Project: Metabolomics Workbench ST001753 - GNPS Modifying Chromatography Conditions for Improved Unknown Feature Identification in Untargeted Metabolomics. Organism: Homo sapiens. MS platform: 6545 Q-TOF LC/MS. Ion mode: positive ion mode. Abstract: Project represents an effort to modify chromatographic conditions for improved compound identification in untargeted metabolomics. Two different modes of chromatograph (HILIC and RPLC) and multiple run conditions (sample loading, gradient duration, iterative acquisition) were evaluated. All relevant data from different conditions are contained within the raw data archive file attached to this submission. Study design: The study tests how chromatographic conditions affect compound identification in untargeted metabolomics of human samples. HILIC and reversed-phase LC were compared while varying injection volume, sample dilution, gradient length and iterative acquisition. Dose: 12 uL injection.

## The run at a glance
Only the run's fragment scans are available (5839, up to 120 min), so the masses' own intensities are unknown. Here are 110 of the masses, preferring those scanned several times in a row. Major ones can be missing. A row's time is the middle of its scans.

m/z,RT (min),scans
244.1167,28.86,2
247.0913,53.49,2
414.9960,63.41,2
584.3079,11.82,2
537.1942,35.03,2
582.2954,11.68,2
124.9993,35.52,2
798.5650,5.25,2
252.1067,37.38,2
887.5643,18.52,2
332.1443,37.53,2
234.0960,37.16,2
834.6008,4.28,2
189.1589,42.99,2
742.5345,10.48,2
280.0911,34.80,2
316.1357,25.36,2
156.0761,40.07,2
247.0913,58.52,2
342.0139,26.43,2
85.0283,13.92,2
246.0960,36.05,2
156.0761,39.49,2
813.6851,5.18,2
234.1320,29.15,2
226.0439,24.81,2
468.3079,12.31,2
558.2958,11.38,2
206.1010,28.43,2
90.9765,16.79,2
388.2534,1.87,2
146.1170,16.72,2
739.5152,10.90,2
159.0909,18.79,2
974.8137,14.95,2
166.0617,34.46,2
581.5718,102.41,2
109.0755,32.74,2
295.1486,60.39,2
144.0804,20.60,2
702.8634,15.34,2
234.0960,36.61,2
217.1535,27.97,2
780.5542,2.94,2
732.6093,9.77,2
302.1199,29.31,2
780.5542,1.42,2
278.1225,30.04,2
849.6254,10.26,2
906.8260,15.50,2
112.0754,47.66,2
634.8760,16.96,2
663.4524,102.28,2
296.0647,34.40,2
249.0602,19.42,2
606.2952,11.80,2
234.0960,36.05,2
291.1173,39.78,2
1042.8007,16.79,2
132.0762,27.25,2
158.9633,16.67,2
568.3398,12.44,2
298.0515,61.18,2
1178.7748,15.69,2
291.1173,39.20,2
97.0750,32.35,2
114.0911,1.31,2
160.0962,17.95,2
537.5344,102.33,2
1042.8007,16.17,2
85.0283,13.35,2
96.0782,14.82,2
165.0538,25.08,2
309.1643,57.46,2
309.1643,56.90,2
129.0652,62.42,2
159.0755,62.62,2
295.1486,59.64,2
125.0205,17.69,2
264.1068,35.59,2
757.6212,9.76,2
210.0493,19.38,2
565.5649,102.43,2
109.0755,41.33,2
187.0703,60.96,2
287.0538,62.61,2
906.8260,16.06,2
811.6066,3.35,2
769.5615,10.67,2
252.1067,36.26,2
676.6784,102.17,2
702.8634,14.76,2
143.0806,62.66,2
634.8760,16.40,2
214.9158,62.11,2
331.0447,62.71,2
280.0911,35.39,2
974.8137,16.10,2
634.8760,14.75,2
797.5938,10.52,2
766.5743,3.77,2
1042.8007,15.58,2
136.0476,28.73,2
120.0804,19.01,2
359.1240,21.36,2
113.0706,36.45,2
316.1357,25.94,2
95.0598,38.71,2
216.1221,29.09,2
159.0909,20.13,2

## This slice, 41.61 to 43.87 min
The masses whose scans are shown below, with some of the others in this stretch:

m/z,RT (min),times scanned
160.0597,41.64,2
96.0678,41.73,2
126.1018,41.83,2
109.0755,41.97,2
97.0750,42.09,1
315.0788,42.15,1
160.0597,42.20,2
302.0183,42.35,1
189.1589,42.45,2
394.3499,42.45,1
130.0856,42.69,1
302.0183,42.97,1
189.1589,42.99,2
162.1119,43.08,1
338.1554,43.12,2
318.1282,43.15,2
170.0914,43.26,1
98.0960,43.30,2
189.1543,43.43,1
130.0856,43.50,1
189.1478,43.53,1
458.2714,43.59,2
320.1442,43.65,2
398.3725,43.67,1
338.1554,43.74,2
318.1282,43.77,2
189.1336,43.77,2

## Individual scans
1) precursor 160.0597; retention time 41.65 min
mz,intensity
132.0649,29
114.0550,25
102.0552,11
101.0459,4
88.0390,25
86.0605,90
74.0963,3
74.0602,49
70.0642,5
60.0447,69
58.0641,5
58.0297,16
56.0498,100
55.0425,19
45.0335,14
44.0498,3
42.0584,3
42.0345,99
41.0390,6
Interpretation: The ion is C6H10NO4+. Confidence 0.99.
Peak formulas, by exact mass: m/z 41.0390 C3H5+ loss of C3H5NO4 | m/z 42.0345 C2H4N+ loss of C4H6O4 | m/z 45.0335 C2H5O+ loss of C4H5NO3 | m/z 56.0498 C3H6N+ loss of C3H4O4 | m/z 58.0297 C2H4NO+ loss of C4H6O3 | m/z 58.0641 C3H8N+ loss of C3H2O4 | m/z 60.0447 C2H6NO+ loss of C4H4O3 | m/z 70.0642 C4H8N+ loss of C2H2O4 | m/z 74.0602 C3H8NO+ loss of C3H2O3 | m/z 86.0605 C4H8NO+ loss of C2H2O3 | m/z 88.0390 C3H6NO2+ loss of C3H4O2 | m/z 102.0552 C4H8NO2+ loss of C2H2O2 | m/z 114.0550 C5H8NO2+ loss of CH2O2 | m/z 132.0649 C5H10NO3+ loss of CO

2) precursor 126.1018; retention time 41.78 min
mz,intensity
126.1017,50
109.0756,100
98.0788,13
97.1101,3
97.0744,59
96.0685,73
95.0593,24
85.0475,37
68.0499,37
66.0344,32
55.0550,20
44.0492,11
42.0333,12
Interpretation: Tentatively 3-methylhistamine, Cn1cncc1CCN (C6H11N3, [M+H]+). Confidence 0.54.
Peak formulas, by exact mass: m/z 42.0333 C2H4N+ loss of C4H8N2 | m/z 44.0492 C2H6N+ loss of C4H6N2 | m/z 55.0550 C4H7+ loss of C2H5N3 | m/z 66.0344 C4H4N+ loss of C2H8N2 | m/z 68.0499 C4H6N+ loss of C2H6N2 | m/z 95.0593 C5H7N2+ loss of CH5N | m/z 109.0756 C6H9N2+ loss of NH3 | m/z 126.1017 C6H12N3+ precursor
Possible structures for C6H11N3 [M+H]+ (probability): 3-methylhistamine, Cn1cncc1CCN 0.54 | 1-Methylhistamine, Cn1cnc(CCN)c1 0.05 | other 0.41

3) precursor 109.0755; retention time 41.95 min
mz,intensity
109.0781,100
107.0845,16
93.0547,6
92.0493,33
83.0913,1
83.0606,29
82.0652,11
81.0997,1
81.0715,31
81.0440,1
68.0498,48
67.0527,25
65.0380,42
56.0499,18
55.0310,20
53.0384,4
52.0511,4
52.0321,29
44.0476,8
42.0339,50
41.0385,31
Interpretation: Losses from the precursor: NH3 to 92.0493, HCN to 82.0652. Formula candidates: C6H9N2+, score 0.77. The first would be C6H8N2 as [M+H]+. Assuming C6H9N2+: assigned product ions: 92.0493 C6H6N+, 83.0606 C4H7N2+, 82.0652 C5H8N+, 68.0498 C4H6N+, 65.0380 C5H5+, 56.0499 C3H6N+, 42.0339 C2H4N+, 41.0385 C3H5+.

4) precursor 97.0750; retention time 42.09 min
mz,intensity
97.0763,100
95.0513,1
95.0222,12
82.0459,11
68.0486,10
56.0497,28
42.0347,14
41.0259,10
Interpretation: The ion is C5H9N2+. A better scan would help confirm this. Confidence 0.95.
Peak formulas, by exact mass: m/z 42.0347 C2H4N+ loss of C3H5N | m/z 56.0497 C3H6N+ loss of C2H3N | m/z 68.0486 C4H6N+ loss of CH3N | m/z 97.0763 C5H9N2+ precursor

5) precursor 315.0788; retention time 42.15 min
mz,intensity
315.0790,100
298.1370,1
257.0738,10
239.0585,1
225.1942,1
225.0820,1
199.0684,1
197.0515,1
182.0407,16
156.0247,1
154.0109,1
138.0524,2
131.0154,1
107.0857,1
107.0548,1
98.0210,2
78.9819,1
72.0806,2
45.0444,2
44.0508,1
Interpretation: [M+Na]+ of C10H16N2O8. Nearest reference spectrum EDTA, O=C(O)CN(CCN(CC(=O)O)CC(=O)O)CC(=O)O; the fit is partial, so an isomer is as likely.
Peak formulas, by exact mass: m/z 72.0806 C4H10N+ | m/z 138.0524 C5H9NNaO2+ loss of C5H7NO6 | m/z 154.0109 C4H5NNaO4+ loss of C6H11NO4 | m/z 257.0738 C8H14N2NaO6+ loss of C2H2O2 | m/z 315.0790 C10H16N2NaO8+ precursor

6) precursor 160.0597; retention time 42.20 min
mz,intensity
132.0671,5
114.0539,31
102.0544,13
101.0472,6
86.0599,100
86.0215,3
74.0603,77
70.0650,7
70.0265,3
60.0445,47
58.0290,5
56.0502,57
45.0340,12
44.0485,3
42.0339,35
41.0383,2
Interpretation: The ion is C6H10NO4+. Confidence 0.99. Likely class: Carboxylic acids and derivatives.
Peak formulas, by exact mass: m/z 42.0339 C2H4N+ loss of C4H6O4 | m/z 45.0340 C2H5O+ loss of C4H5NO3 | m/z 56.0502 C3H6N+ loss of C3H4O4 | m/z 58.0290 C2H4NO+ loss of C4H6O3 | m/z 60.0445 C2H6NO+ loss of C4H4O3 | m/z 70.0650 C4H8N+ loss of C2H2O4 | m/z 74.0603 C3H8NO+ loss of C3H2O3 | m/z 86.0599 C4H8NO+ loss of C2H2O3 | m/z 102.0544 C4H8NO2+ loss of C2H2O2 | m/z 114.0539 C5H8NO2+ loss of CH2O2

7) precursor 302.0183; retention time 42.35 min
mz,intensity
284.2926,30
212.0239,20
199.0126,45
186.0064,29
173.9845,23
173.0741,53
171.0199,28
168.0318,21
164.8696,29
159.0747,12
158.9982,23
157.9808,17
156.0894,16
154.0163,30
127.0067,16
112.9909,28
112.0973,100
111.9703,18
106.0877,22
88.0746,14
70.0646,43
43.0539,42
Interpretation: Low-mass fragments fit 88.0746 C4H10NO+, 70.0646 C4H8N+, 43.0539 C3H7+. Often a marker: 70.0646 (proline immonium); isomers are possible.

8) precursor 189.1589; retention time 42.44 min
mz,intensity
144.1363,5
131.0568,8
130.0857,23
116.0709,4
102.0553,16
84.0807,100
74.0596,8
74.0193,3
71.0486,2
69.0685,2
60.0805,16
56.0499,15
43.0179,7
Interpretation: [M+H]+ of C9H20N2O2. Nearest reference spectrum Nepsilon,nepsilon,nepsilon-trimethyllysine, C[N+](C)(C)CCCCC(N)C(=O)[O-]; the fit is partial, so an isomer is as likely.
Peak formulas, by exact mass: m/z 56.0499 C3H6N+ loss of C6H15NO2 | m/z 60.0805 C3H10N+ loss of C6H11NO2 | m/z 84.0807 C5H10N+ loss of C4H11NO2 | m/z 130.0857 C6H12NO2+ loss of C3H9N

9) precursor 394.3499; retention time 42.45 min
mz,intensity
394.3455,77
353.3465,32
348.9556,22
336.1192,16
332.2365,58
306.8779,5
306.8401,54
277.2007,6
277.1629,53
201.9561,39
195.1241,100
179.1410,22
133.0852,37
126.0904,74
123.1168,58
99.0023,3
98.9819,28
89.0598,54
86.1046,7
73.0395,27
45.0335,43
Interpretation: Low-mass fragments fit 123.1168 C9H15+, 89.0598 C4H9O2+, 73.0395 C2H5N2O+, 45.0335 C2H5O+. Often a marker: 89.0598 (polyethylene glycol unit); isomers are possible.

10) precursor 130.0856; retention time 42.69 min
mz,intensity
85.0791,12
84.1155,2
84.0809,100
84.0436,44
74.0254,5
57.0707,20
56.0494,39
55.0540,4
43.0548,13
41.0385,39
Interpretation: Tentatively Pipecolic acid, O=C(O)C1CCCCN1 (C6H11NO2, [M+H]+). Confidence 0.58.
Peak formulas, by exact mass: m/z 41.0385 C3H5+ loss of C3H7NO2 | m/z 43.0548 C3H7+ loss of C3H5NO2 | m/z 55.0540 C4H7+ loss of C2H5NO2 | m/z 56.0494 C3H6N+ loss of C3H6O2 | m/z 57.0707 C4H9+ loss of C2H3NO2 | m/z 84.0436 C4H6NO+ loss of C2H6O | m/z 84.0809 C5H10N+ loss of CH2O2
Possible structures for C6H11NO2 [M+H]+ (probability): Pipecolic acid, O=C(O)C1CCCCN1 0.58 | other 0.42

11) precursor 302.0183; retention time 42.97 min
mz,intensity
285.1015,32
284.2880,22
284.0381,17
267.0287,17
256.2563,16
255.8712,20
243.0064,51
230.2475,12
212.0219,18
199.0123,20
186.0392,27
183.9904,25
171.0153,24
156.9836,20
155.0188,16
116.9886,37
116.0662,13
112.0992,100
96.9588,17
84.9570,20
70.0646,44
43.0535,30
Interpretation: Low-mass fragments fit 70.0646 C4H8N+, 43.0535 C3H7+. Often a marker: 70.0646 (proline immonium); isomers are possible.

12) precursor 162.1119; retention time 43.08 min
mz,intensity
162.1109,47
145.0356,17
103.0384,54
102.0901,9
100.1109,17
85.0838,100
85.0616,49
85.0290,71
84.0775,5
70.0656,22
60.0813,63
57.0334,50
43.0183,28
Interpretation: The ion is C7H16NO3+. Confidence 1.00.
Peak formulas, by exact mass: m/z 43.0183 C2H3O+ loss of C5H13NO2 | m/z 57.0334 C3H5O+ loss of C4H11NO2 | m/z 60.0813 C3H10N+ loss of C4H6O3 | m/z 70.0656 C4H8N+ loss of C3H8O3 | m/z 85.0290 C4H5O2+ | m/z 100.1109 C6H14N+ loss of CH2O3 | m/z 102.0901 C5H12NO+ loss of C2H4O2 | m/z 103.0384 C4H7O3+ loss of C3H9N | m/z 162.1109 C7H16NO3+ precursor

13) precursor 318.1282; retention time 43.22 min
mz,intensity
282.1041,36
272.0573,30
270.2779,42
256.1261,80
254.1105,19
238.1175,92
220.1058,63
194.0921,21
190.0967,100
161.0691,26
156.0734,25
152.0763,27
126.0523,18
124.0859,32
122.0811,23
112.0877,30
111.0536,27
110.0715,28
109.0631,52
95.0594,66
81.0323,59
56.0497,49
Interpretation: Best ion formula, uncertain: C12H20N3O7+. Confidence 0.57. Likely class: Carboxylic acids and derivatives.
Peak formulas, by exact mass: m/z 56.0497 C3H6N+ | m/z 95.0594 C5H7N2+ | m/z 109.0631 C5H7N3+• | m/z 110.0715 C5H8N3+ | m/z 112.0877 C5H10N3+ | m/z 122.0811 C4H12NO3+ loss of C8H8N2O4 | m/z 124.0859 C6H10N3+ loss of C6H10O7 | m/z 190.0967 C10H12N3O+ | m/z 194.0921 C9H12N3O2+ loss of C3H8O5 | m/z 238.1175 C11H16N3O3+ loss of CH4O4
Possible structures for C12H19N3O7 [M+H]+ (probability): <small>D</small>-Fructose-<small>L</small>-histidine, O=C(O)C(Cc1cnc[nH]1)NCC(=O)C(O)C(O)C(O)CO 0.38 | other 0.62

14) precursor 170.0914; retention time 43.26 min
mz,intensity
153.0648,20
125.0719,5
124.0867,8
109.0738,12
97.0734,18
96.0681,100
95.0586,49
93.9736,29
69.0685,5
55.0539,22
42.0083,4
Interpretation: Likely 3-methylhistidine, Cn1cncc1CC(N)C(=O)O (C7H11N3O2, [M+H]+). Confidence 0.72.
Peak formulas, by exact mass: m/z 55.0539 C4H7+ loss of C3H5N3O2 | m/z 124.0867 C6H10N3+ loss of CH2O2 | m/z 125.0719 C6H9N2O+ loss of CH3NO | m/z 153.0648 C7H9N2O2+ loss of NH3
Possible structures for C7H11N3O2 [M+H]+ (probability): 3-methylhistidine, Cn1cncc1CC(N)C(=O)O 0.72 | 1-Methyl-L-histidine, Cn1cnc(CC(N)C(=O)O)c1 0.05 | other 0.23

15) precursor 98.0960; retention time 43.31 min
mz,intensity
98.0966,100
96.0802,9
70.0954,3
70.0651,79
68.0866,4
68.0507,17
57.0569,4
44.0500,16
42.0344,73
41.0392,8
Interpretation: The ion is C6H12N+. Confidence 1.00.
Peak formulas, by exact mass: m/z 41.0392 C3H5+ loss of C3H7N | m/z 42.0344 C2H4N+ loss of C4H8 | m/z 44.0500 C2H6N+ loss of C4H6 | m/z 70.0651 C4H8N+ loss of C2H4 | m/z 98.0966 C6H12N+ precursor
Possible structures (probability): 1-methylpiperidin-3-ol, CN1CCCC(O)C1 as [M+H-H2O]+ 0.10 | 1-methyl-1-azoniabicyclo[3.1.0]hexane, C[N+]12CCCC1C2 as [M]+ 0.05 | 1-ethyl-3,4-dihydro-2H-pyrrol-1-ium, CC[N+]1=CCCC1 as [M]+ 0.03 | other 0.82

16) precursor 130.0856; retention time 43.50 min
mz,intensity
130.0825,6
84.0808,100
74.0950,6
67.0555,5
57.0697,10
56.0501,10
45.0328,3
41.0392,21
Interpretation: Likely formula C6H11NO2 ([M+H]+, ion C6H12NO2+). Confidence 0.97.
Peak formulas, by exact mass: m/z 41.0392 C3H5+ loss of C3H7NO2 | m/z 56.0501 C3H6N+ loss of C3H6O2 | m/z 57.0697 C4H9+ loss of C2H3NO2 | m/z 84.0808 C5H10N+ loss of CH2O2
Possible structures for C6H11NO2 [M+H]+ (probability): Pipecolic acid, O=C(O)C1CCCCN1 0.22 | 2-iminohexanoic acid, CCCCC(=N)C(=O)O 0.04 | 2-imino-3-methylpentanoic acid, CCC(C)C(=N)C(=O)O 0.04 | other 0.70

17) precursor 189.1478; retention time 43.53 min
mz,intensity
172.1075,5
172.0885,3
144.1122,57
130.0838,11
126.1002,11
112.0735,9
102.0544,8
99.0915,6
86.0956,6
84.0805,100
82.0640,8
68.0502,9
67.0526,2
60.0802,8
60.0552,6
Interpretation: Low-mass fragments fit 144.1122 C6H14N3O+.

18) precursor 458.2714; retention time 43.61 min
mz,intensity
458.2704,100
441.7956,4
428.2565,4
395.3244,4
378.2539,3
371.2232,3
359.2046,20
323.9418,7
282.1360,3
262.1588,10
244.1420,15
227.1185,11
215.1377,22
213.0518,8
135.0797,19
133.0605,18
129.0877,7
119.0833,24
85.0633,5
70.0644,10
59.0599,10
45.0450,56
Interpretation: Likely formula C19H35N7O6 ([M+H]+, ion C19H36N7O6+). Confidence 0.91. Likely class: Polypeptides.
Peak formulas, by exact mass: m/z 59.0599 C2H7N2+ | m/z 70.0644 C4H8N+ | m/z 133.0605 C4H9N2O3+ | m/z 135.0797 C9H11O+ | m/z 215.1377 C10H19N2O3+ | m/z 227.1185 C14H15N2O+ | m/z 359.2046 C14H27N6O5+ loss of C5H9NO | m/z 458.2704 C19H36N7O6+ precursor
Possible structures for C19H35N7O6 [M+H]+ (probability): CC(C)C(NC(=O)C1CCCN1C(=O)C(CCCNC(=N)N)NC(=O)C(N)CO)C(=O)O (in silico) 0.16 | other 0.84

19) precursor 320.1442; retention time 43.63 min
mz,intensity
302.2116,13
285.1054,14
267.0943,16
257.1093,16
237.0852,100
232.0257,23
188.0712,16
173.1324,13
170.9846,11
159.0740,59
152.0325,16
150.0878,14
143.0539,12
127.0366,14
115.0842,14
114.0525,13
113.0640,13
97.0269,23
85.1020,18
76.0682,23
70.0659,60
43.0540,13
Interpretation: Best ion formula, uncertain: C12H22N3O7+. A better scan would help confirm this.

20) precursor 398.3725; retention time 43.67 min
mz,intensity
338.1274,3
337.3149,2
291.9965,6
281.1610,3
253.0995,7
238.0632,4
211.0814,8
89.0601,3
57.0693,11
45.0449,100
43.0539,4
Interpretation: Low-mass fragments fit 57.0693 C4H9+. Formula candidates: C23H48N3O2+, score 0.30.

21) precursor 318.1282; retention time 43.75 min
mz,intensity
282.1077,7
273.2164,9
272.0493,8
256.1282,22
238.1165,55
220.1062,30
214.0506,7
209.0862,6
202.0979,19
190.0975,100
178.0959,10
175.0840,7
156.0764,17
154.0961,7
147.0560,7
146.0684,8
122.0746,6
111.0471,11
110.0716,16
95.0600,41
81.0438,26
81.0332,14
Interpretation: Likely formula C12H19N3O7 ([M+H]+, ion C12H20N3O7+). Confidence 0.94. Likely class: Carboxylic acids and derivatives.
Peak formulas, by exact mass: m/z 81.0332 C5H5O+ | m/z 81.0438 C4H5N2+ | m/z 95.0600 C5H7N2+ | m/z 110.0716 C5H8N3+ | m/z 147.0560 C8H7N2O+ | m/z 154.0961 C7H12N3O+ loss of C5H8O6 | m/z 156.0764 C6H10N3O2+ loss of C6H10O5 | m/z 178.0959 C9H12N3O+ loss of C3H8O6 | m/z 190.0975 C10H12N3O+ | m/z 202.0979 C11H12N3O+ | m/z 220.1062 C11H14N3O2+ | m/z 238.1165 C11H16N3O3+ loss of CH4O4 | m/z 256.1282 C11H18N3O4+ loss of CH2O3 | m/z 282.1077 C12H16N3O5+ loss of 2 H2O
Possible structures for C12H19N3O7 [M+H]+ (probability): <small>D</small>-Fructose-<small>L</small>-histidine, O=C(O)C(Cc1cnc[nH]1)NCC(=O)C(O)C(O)C(O)CO 0.19 | N-(1-Deoxy-1-fructosyl)histidine, O=C(O)C(Cc1c[nH]cn1)NCC1(O)OC(CO)C(O)C1O 0.12 | O=C(O)C(Cc1cnc[nH]1)NCC1(O)OCC(O)C(O)C1O 0.05 | other 0.64

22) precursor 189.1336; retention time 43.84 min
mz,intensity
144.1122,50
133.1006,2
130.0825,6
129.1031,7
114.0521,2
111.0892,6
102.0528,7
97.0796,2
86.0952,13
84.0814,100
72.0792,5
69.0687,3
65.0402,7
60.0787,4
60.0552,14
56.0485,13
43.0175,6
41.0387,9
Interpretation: Formula C7H16N4O2, ion [M+H]+. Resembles Homoarginine (NC(N)=NCCCCC(N)C(=O)O) but not peak for peak; possibly an isomer.
Peak formulas, by exact mass: m/z 41.0387 C3H5+ loss of C4H12N4O2 | m/z 43.0175 C2H3O+ loss of C5H14N4O | m/z 56.0485 C3H6N+ loss of C4H11N3O2 | m/z 69.0687 C5H9+ loss of C2H8N4O2 | m/z 84.0814 C5H10N+ loss of C2H7N3O2 | m/z 86.0952 C5H12N+ loss of C2H5N3O2 | m/z 144.1122 C6H14N3O+ loss of CH3NO

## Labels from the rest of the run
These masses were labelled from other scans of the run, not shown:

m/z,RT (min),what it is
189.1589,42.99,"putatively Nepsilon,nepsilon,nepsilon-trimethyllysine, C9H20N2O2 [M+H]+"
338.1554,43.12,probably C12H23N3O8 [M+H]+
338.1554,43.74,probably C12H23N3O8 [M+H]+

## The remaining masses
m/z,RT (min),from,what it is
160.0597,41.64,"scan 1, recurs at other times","C6H10NO4+ (perhaps background, or a peak's tail)"
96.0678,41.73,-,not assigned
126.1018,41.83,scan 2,"tentatively 3-methylhistamine, C6H11N3 [M+H]+"
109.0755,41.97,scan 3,not assigned
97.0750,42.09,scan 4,probably C5H9N2+
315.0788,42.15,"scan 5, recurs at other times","tentatively EDTA or an isomer, C10H16N2O8 [M+Na]+, usually a lab contaminant (perhaps background, or a peak's tail)"
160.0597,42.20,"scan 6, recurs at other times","C6H10NO4+ (perhaps background, or a peak's tail)"
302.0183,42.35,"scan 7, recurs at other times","not assigned (perhaps background, or a peak's tail)"
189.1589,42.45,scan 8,"tentatively Nepsilon,nepsilon,nepsilon-trimethyllysine or an isomer, C9H20N2O2 [M+H]+"
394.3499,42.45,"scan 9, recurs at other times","not assigned (perhaps background, or a peak's tail)"
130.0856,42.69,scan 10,"tentatively Pipecolic acid, C6H11NO2 [M+H]+"
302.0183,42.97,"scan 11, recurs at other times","not assigned (perhaps background, or a peak's tail)"
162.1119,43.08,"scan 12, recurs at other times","C7H16NO3+ (perhaps background, or a peak's tail)"
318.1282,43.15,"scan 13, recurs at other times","tentatively C12H20N3O7+ (perhaps background, or a peak's tail)"
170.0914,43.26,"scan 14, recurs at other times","likely 3-methylhistidine, C7H11N3O2 [M+H]+ (perhaps background, or a peak's tail)"
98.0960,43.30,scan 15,C6H12N+
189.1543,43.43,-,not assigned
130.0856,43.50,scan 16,probably C6H11NO2 [M+H]+
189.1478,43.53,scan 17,not assigned
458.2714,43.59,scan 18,probably C19H35N7O6 [M+H]+
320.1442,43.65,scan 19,tentatively C12H22N3O7+
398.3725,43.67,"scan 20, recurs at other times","not assigned (perhaps background, or a peak's tail)"
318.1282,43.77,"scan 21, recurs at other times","probably C12H19N3O7 [M+H]+ (perhaps background, or a peak's tail)"
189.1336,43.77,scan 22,"tentatively Homoarginine or an isomer, C7H16N4O2 [M+H]+"